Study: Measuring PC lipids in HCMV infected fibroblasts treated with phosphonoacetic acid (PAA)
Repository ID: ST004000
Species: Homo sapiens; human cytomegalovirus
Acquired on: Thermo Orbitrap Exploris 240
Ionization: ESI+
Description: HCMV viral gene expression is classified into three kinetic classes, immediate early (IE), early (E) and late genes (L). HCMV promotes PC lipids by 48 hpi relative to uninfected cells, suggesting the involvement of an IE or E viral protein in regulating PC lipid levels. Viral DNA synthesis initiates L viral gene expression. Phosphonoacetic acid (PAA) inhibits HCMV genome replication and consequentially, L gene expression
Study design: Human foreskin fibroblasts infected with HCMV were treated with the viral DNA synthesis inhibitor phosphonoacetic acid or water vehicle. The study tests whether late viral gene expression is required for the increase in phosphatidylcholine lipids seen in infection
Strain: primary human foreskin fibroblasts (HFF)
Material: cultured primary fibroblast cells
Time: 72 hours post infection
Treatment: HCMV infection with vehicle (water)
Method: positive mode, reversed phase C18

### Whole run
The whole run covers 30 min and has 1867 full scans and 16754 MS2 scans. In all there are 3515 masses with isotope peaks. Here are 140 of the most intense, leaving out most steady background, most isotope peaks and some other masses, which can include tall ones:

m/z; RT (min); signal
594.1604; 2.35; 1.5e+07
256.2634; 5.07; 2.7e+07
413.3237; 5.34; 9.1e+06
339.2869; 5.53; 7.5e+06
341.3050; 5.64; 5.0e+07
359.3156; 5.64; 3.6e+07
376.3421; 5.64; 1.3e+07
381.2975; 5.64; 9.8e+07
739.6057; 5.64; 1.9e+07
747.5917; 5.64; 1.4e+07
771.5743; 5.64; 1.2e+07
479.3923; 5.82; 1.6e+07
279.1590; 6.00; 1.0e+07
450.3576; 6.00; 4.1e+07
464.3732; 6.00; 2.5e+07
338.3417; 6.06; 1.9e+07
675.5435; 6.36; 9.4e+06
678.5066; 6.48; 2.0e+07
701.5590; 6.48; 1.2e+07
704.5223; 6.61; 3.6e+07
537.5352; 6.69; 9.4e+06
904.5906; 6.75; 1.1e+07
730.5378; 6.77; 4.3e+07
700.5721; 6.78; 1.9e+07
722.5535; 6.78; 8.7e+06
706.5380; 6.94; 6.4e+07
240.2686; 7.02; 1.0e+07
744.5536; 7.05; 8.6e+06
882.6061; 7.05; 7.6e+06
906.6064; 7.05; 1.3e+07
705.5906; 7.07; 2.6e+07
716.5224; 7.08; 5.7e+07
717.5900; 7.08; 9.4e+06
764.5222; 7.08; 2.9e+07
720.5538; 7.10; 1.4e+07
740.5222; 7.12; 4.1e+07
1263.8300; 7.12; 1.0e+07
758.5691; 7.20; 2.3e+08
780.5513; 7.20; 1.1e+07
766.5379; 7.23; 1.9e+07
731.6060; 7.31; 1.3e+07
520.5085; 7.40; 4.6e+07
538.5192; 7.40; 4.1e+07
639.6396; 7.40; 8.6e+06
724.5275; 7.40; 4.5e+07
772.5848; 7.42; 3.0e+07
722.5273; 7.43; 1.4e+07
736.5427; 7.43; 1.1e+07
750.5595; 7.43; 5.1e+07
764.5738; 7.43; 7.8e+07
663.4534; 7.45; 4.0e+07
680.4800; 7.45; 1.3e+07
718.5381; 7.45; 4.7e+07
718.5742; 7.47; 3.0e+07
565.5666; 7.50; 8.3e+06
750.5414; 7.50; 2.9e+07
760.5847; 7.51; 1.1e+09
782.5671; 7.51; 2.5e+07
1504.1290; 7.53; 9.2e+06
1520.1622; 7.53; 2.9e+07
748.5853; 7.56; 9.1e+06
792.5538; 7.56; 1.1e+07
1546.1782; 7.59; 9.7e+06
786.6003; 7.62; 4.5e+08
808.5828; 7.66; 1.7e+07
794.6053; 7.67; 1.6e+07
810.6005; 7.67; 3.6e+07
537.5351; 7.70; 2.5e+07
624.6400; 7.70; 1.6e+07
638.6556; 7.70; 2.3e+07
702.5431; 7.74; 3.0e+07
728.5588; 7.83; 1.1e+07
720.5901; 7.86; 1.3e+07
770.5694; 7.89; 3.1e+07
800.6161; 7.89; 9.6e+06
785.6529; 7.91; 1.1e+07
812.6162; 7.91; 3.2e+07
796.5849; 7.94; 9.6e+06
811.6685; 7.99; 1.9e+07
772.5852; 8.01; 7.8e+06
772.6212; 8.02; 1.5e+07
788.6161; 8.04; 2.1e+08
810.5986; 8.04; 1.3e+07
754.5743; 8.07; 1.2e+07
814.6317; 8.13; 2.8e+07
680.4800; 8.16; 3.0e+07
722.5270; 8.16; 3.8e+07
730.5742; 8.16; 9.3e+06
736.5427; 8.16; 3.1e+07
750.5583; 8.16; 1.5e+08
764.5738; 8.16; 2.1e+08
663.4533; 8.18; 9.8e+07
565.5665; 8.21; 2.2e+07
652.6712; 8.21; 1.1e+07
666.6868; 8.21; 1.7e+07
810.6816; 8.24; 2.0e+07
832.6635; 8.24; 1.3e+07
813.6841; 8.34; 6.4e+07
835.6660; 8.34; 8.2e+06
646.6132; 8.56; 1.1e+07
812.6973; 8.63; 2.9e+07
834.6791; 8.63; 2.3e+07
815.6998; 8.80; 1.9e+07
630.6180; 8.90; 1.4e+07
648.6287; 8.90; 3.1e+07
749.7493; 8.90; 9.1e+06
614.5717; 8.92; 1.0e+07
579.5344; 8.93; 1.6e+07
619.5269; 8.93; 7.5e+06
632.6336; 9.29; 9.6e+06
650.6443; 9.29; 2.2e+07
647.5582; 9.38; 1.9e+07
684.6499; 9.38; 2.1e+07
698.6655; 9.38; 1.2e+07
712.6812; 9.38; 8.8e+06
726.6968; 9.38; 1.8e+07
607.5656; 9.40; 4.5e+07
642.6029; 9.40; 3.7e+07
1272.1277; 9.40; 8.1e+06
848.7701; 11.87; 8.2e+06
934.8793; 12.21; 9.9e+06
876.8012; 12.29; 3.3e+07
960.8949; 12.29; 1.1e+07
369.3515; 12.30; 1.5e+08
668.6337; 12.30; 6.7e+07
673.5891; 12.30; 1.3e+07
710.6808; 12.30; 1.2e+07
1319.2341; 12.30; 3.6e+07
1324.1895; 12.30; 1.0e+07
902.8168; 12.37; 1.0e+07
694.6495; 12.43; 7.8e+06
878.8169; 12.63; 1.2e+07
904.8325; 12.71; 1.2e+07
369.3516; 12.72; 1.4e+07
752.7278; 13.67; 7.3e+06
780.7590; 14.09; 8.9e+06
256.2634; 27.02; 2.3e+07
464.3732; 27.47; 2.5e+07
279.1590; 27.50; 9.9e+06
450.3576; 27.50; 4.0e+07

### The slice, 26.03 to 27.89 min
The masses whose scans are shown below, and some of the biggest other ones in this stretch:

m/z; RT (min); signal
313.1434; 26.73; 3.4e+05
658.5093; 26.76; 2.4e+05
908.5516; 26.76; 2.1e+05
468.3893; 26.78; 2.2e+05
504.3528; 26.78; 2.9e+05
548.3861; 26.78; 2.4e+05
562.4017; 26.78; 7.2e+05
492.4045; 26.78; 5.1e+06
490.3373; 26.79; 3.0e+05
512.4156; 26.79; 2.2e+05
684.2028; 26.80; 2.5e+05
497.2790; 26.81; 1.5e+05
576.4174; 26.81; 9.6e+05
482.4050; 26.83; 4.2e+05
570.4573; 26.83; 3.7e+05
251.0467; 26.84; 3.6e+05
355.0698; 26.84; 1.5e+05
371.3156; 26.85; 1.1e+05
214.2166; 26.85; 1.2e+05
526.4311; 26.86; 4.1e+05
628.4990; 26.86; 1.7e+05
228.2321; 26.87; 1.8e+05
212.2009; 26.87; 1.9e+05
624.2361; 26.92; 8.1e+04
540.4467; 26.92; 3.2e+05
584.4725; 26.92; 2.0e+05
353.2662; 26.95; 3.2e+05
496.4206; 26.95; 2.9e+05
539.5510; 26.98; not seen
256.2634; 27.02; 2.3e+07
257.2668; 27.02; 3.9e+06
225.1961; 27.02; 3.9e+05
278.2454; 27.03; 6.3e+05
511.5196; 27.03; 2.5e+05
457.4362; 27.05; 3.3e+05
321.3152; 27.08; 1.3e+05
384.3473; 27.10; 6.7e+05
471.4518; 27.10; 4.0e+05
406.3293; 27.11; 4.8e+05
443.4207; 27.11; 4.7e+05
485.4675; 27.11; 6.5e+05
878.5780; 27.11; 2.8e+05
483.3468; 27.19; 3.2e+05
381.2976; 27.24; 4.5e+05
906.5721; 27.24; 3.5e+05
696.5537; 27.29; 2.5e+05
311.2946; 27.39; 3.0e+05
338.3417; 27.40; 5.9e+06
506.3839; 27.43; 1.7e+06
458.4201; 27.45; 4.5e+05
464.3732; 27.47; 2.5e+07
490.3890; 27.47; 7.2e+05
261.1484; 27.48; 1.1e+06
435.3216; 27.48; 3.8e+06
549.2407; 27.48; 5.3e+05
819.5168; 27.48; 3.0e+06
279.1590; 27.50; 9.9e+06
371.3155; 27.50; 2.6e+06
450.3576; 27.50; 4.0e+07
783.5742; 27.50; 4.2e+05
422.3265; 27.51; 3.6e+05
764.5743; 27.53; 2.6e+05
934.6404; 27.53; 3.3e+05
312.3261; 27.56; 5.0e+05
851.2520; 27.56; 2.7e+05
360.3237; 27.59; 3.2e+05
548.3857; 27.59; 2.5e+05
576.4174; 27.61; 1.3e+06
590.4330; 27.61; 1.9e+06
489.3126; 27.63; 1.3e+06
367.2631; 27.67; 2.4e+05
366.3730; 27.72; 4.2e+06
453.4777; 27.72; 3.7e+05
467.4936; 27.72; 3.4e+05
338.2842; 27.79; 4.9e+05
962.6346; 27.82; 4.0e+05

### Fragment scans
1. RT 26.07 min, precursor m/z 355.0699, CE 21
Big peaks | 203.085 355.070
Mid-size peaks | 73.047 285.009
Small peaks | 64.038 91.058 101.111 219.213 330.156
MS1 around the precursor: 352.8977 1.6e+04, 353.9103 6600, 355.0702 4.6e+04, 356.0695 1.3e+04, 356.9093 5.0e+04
Likely siloxane background ion. Estimated probability 0.95.

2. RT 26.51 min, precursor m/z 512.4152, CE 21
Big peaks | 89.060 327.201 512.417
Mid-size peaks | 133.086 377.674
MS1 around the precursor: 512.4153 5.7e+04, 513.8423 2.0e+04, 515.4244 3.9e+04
Ion C26H58NO8+, likely [M+NH4]+ of C26H54O8; structure open. Estimated probability 0.98. Class: Organooxygen compounds.
Assigned peaks:
89.060: C4H9O2+
133.086: C6H13O3+
327.201: C14H31O8+
512.417: C26H58NO8+ (precursor)
Candidates for C26H54O8 [M+NH4]+, with the chance of each:
Dodecylheptaglycol, CCCCCCCCCCCCOCCOCCOCCOCCOCCOCCOCCO 39%
not listed 61%

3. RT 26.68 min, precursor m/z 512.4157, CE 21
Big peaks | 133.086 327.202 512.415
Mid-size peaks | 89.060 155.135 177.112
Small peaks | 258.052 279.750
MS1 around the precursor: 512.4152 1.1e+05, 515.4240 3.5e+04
Ion C26H58NO8+, likely [M+NH4]+ of C26H54O8; structure open. Estimated probability 0.94. Class: Organooxygen compounds.
Assigned peaks:
89.060: C4H9O2+
133.086: C6H13O3+
177.112: C8H17O4+
327.202: C14H31O8+
512.415: C26H58NO8+ (precursor)

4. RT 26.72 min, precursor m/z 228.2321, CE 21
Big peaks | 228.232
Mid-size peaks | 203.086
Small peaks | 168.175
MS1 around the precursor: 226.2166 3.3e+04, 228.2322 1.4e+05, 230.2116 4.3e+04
The ion is C14H30NO+. This scan alone may not settle the call.

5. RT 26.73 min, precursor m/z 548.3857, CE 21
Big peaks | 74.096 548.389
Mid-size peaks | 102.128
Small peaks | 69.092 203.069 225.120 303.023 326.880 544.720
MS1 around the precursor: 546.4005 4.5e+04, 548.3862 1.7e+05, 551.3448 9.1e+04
No formula scored well. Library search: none.

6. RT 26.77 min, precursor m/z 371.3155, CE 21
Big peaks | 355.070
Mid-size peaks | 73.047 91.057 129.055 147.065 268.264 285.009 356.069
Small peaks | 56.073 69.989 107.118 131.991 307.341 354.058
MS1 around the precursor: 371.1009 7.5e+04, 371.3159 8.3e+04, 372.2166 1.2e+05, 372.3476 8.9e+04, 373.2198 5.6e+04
Likely siloxane background ion. Estimated probability 0.95.

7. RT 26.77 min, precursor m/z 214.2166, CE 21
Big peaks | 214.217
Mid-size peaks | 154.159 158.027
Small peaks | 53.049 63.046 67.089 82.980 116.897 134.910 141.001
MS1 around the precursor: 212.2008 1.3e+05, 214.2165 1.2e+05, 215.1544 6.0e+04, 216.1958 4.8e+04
Tentative composition C13H28NO+. This spectrum alone may not be enough to confirm it. Estimated probability 0.84.
Assigned peaks:
154.159: C10H20N+ (C3H8O lost)
214.217: C13H28NO+ (precursor)

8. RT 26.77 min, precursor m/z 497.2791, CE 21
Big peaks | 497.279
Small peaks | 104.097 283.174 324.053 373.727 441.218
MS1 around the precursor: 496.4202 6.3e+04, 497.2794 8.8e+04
The ion is C28H43NaO4P+. This ion alone may not settle the call.

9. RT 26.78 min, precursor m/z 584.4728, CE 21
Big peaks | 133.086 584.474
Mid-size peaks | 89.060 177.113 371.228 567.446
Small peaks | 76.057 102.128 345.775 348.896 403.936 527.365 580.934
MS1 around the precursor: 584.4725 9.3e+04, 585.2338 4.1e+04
The ion is C30H66NO9+. Estimated probability 0.97. Class: Organooxygen compounds.
Assigned peaks:
89.060: C4H9O2+
133.086: C6H13O3+
177.113: C8H17O4+
371.228: C16H35O9+
567.446: C30H63O9+ (NH3 lost)
584.474: C30H66NO9+ (precursor)

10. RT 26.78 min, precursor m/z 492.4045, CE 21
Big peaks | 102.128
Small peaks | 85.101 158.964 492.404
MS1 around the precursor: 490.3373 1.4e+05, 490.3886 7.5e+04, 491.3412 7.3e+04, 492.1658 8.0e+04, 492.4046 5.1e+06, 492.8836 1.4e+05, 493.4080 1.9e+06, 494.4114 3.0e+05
Tentative composition C30H54NO4+. Estimated probability 0.81.
Assigned peaks:
85.101: C6H13+
492.404: C30H54NO4+ (precursor)

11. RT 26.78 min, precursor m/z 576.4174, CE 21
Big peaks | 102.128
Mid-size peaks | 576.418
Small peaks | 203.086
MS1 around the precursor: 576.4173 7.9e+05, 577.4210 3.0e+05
Tentative formulas, best first: C34H59NO4P+, score 0.47. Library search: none.

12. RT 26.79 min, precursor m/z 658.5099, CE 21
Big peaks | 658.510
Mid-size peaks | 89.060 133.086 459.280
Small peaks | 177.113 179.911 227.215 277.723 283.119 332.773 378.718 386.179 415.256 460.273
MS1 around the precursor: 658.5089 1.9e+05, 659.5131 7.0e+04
Ion C33H72NO11+, likely [M+NH4]+ of C33H68O11; structure open. Estimated probability 0.71.
Assigned peaks:
89.060: C4H9O2+
133.086: C6H13O3+
177.113: C8H17O4+
459.280: C20H43O11+
658.510: C33H72NO11+ (precursor)
Candidates for C33H68O11 [M+NH4]+, with the chance of each:
CCCCCCCCCCCC(C)OCCOCCOCCOCCOCCOCCOCCOCCOCCOCCO 18%
C13-Alcohol-10-ethoxylate, CCCCCCCCCCCCCOCCOCCOCCOCCOCCOCCOCCOCCOCCOCCO 11%
not listed 71%

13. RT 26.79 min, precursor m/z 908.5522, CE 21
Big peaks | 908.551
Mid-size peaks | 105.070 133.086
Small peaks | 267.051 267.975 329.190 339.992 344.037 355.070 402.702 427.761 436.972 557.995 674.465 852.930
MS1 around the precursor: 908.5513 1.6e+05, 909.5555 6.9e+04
No formula scored well. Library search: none.

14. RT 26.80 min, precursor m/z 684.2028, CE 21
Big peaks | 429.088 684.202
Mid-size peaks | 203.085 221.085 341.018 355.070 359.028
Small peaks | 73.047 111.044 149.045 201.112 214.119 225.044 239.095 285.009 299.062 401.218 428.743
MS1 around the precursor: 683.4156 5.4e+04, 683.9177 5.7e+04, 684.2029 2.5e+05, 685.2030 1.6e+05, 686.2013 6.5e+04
Likely siloxane background ion. Estimated probability 0.95.

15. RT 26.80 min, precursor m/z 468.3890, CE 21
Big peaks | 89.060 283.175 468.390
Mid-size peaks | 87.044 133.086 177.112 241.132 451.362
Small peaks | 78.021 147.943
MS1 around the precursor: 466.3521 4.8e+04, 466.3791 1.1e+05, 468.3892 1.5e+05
Ion C24H54NO7+, likely [M+NH4]+ of C24H50O7; structure open. Estimated probability 0.82.
Assigned peaks:
87.044: C4H7O2+
283.175: C12H27O7+
451.362: C24H51O7+ (NH3 lost)
468.390: C24H54NO7+ (precursor)
Candidates for C24H50O7 [M+NH4]+, with the chance of each:
Hexaethylene glycol monododecyl ether, CCCCCCCCCCCCOCCOCCOCCOCCOCCOCCO 38%
CCCCCCCCCCC(C)OCCOCCOCCOCCOCCOCCO (in silico) 5%
not listed 57%

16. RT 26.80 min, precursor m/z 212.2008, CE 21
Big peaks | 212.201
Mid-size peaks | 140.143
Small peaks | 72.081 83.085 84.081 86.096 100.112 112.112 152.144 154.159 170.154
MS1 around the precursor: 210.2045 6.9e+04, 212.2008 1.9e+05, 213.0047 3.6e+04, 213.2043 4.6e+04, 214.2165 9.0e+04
The ion is C13H26NO+. Estimated probability 0.99.
Assigned peaks:
72.081: C4H10N+
83.085: C6H11+
84.081: C5H10N+
86.096: C5H12N+
100.112: C6H14N+
112.112: C7H14N+
140.143: C9H18N+ (C4H8O lost)
152.144: C10H18N+ (C3H8O lost)
154.159: C10H20N+ (C3H6O lost)
170.154: C10H20NO+ (C3H6 lost)
212.201: C13H26NO+ (precursor)

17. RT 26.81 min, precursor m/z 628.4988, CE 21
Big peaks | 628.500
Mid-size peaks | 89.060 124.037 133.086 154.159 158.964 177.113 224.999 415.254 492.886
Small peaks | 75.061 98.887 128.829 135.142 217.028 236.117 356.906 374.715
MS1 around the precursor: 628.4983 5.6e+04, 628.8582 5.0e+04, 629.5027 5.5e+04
No formula scored well. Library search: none.

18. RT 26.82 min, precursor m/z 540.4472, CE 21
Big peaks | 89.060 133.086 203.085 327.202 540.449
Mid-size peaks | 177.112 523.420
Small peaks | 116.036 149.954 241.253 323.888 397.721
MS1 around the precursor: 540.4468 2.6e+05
Ion C28H62NO8+, likely [M+NH4]+ of C28H58O8; structure open.

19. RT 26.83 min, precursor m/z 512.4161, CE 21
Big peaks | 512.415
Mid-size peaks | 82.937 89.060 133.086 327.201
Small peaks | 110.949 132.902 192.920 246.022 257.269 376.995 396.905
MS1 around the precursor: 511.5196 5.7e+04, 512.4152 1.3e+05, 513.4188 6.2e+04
Tentative composition C26H58NO8+. Estimated probability 0.63.
Assigned peaks:
89.060: C4H9O2+
133.086: C6H13O3+
327.201: C14H31O8+
512.415: C26H58NO8+ (precursor)
Candidates for C26H54O8 [M+NH4]+, with the chance of each:
Dodecylheptaglycol, CCCCCCCCCCCCOCCOCCOCCOCCOCCOCCOCCO 42%
not listed 58%

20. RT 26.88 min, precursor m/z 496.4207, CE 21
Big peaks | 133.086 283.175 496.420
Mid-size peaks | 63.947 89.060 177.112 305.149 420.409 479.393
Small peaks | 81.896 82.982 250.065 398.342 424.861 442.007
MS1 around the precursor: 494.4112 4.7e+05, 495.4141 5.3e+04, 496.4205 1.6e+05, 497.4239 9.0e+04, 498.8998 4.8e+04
Ion C26H58NO7+, likely [M+NH4]+ of C26H54O7; structure open. Estimated probability 0.93. Class: Organooxygen compounds.
Assigned peaks:
283.175: C12H27O7+
496.420: C26H58NO7+ (precursor)

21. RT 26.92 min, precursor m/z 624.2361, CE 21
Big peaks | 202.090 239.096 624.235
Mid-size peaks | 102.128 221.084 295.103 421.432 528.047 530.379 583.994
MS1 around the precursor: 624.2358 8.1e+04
Best formula C33H30FN7O5 as [M+H]+; not identified further.
Assigned peaks:
102.128: C6H16N+
239.096: C12H14FNO3+•
295.103: C12H15N4O5+
624.235: C33H31FN7O5+ (precursor)

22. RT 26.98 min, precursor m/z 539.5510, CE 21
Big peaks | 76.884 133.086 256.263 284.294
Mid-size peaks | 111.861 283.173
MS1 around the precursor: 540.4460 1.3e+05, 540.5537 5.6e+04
Tentative composition C34H71N2O2+. Some main peaks are unassigned, so the spectrum may be mixed.

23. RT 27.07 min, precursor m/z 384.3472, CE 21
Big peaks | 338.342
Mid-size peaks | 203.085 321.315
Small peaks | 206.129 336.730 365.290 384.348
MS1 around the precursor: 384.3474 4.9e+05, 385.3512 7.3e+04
The ion is C23H46NO3+. Estimated probability 0.99.
Assigned peaks:
321.315: C22H41O+ (CH5NO2 lost)
338.342: C22H44NO+ (CH2O2 lost)
384.348: C23H46NO3+ (precursor)

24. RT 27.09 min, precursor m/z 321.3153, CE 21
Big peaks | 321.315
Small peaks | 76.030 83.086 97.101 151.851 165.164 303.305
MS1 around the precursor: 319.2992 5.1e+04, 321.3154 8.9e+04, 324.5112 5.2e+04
Appears at about the same time as scan 23, whose fragments include this mass, so it may be a piece broken off in the ion source. From this scan alone: The ion is C22H41O+. Estimated probability 1.00.
Assigned peaks:
83.086: C6H11+
97.101: C7H13+
165.164: C12H21+
303.305: C22H39+ (H2O lost)
321.315: C22H41O+ (precursor)

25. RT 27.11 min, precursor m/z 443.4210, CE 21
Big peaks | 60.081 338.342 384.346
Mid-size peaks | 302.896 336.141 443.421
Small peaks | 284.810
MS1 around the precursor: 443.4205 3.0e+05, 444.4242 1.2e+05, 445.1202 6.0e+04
The ion is C26H55N2O3+. Estimated probability 0.96.
Assigned peaks:
60.081: C3H10N+
338.342: C22H44NO+
384.346: C23H46NO3+ (C3H9N lost)
443.421: C26H55N2O3+ (precursor)

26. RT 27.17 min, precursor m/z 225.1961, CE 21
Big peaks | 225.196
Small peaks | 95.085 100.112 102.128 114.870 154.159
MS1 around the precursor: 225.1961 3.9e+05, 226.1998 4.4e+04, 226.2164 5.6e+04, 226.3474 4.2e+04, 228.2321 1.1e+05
Ion C13H25N2O+, likely [M+H]+ of C13H24N2O; structure open. Estimated probability 0.78.
Assigned peaks:
95.085: C7H11+
100.112: C6H14N+
102.128: C6H16N+
154.159: C10H20N+ (C3H5NO lost)
225.196: C13H25N2O+ (precursor)
Candidates for C13H24N2O [M+H]+, with the chance of each:
Dicyclohexylurea, O=C(NC1CCCCC1)NC1CCCCC1 36%
not listed 64%

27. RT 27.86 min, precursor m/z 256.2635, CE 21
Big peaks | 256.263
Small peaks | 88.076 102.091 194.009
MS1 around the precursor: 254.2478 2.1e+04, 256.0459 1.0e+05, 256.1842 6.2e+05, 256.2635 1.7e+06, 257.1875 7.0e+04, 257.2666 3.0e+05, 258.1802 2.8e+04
The ion is C16H34NO+.

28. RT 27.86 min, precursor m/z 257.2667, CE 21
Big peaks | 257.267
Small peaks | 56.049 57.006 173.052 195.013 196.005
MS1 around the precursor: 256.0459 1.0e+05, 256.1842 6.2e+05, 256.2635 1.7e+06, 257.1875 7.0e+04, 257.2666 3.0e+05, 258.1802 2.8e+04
The ion is C16H34NO+. What was isolated is the M+1 isotope of that ion.

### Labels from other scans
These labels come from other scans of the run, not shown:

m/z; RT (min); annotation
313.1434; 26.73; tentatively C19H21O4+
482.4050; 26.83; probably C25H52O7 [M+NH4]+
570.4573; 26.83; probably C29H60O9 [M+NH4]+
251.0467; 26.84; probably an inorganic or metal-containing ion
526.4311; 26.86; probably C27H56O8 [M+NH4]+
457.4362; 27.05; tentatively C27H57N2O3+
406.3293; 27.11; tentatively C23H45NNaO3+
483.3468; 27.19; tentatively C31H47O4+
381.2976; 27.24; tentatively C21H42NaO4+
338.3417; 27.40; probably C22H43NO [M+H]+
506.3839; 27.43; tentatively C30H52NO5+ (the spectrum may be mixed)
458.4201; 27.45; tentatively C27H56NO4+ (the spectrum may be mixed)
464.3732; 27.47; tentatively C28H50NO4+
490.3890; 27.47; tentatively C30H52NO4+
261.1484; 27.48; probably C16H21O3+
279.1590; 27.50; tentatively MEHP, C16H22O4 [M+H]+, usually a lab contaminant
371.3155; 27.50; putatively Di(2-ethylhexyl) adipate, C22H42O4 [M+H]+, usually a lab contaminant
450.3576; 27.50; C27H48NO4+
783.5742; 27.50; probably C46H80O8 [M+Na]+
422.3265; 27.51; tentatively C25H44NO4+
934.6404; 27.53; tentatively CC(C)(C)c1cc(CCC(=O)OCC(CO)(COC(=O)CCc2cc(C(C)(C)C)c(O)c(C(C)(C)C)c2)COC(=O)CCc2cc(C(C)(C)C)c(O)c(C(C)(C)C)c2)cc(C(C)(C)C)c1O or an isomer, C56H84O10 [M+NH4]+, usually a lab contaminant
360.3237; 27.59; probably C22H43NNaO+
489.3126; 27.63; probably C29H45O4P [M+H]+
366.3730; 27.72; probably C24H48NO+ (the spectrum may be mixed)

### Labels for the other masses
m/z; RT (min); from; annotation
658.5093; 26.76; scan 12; probably C33H68O11 [M+NH4]+
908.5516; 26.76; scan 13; unassigned
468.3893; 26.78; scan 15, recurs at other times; probably C24H50O7 [M+NH4]+ (perhaps background, or a peak's tail)
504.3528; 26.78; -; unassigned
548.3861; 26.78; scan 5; unassigned
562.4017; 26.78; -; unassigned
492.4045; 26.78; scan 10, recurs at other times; tentatively C30H54NO4+ (perhaps background, or a peak's tail)
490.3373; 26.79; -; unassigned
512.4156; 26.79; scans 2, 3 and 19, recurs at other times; probably C26H54O8 [M+NH4]+ (perhaps background, or a peak's tail)
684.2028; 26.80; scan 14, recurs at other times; probably a siloxane background ion (perhaps background, or a peak's tail)
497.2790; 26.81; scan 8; probably C28H43NaO4P+
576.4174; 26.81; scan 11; unassigned
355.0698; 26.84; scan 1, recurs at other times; probably a siloxane background ion (perhaps background, or a peak's tail)
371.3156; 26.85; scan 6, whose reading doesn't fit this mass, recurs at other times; unassigned (perhaps background, or a peak's tail)
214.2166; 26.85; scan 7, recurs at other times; tentatively C13H28NO+ (perhaps background, or a peak's tail)
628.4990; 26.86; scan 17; unassigned
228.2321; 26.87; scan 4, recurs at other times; probably C14H30NO+ (perhaps background, or a peak's tail)
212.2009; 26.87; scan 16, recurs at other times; C13H26NO+ (perhaps background, or a peak's tail)
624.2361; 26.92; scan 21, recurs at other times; probably C33H30FN7O5 [M+H]+ (perhaps background, or a peak's tail)
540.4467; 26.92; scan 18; probably C28H58O8 [M+NH4]+
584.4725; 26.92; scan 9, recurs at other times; C30H66NO9+ (perhaps background, or a peak's tail)
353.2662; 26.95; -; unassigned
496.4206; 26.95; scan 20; probably C26H54O7 [M+NH4]+
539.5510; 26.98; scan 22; tentatively C34H71N2O2+ (the spectrum may be mixed) (not in the survey scan, so doubtful)
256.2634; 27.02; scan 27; probably C16H34NO+, which with 278.2454 and 511.5196 fits [M+H]+ of C16H33NO
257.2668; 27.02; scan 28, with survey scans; probably an isotope peak of 256.2634
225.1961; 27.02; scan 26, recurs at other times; probably C13H24N2O [M+H]+ (perhaps background, or a peak's tail)
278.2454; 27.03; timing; probably [M+Na]+ of the molecule that gives 256.2634 (C16H33NO)
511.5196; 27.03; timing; probably [2M+H]+ of the molecule that gives 256.2634 (C16H33NO)
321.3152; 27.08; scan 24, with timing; C22H41O+, probably an in-source fragment of the molecule that gives 384.3473 (C23H46NO3+)
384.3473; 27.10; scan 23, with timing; C23H46NO3+, probably an in-source fragment of the molecule that gives 443.4207 (C26H55N2O3+)
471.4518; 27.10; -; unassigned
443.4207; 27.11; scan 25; C26H55N2O3+
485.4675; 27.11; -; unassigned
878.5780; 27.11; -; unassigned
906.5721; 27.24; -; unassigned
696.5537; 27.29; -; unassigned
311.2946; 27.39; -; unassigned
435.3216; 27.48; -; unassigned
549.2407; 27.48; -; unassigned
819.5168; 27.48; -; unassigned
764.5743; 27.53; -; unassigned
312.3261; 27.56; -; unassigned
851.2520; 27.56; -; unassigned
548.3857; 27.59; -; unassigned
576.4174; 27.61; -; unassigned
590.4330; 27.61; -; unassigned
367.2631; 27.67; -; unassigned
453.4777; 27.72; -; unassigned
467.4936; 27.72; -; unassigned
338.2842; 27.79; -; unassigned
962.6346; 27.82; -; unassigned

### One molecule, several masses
- At 27.02 min, 3 masses probably come from one molecule, C16H33NO: 256.2634 [M+H]+, 278.2454 [M+Na]+ and 511.5196 [2M+H]+.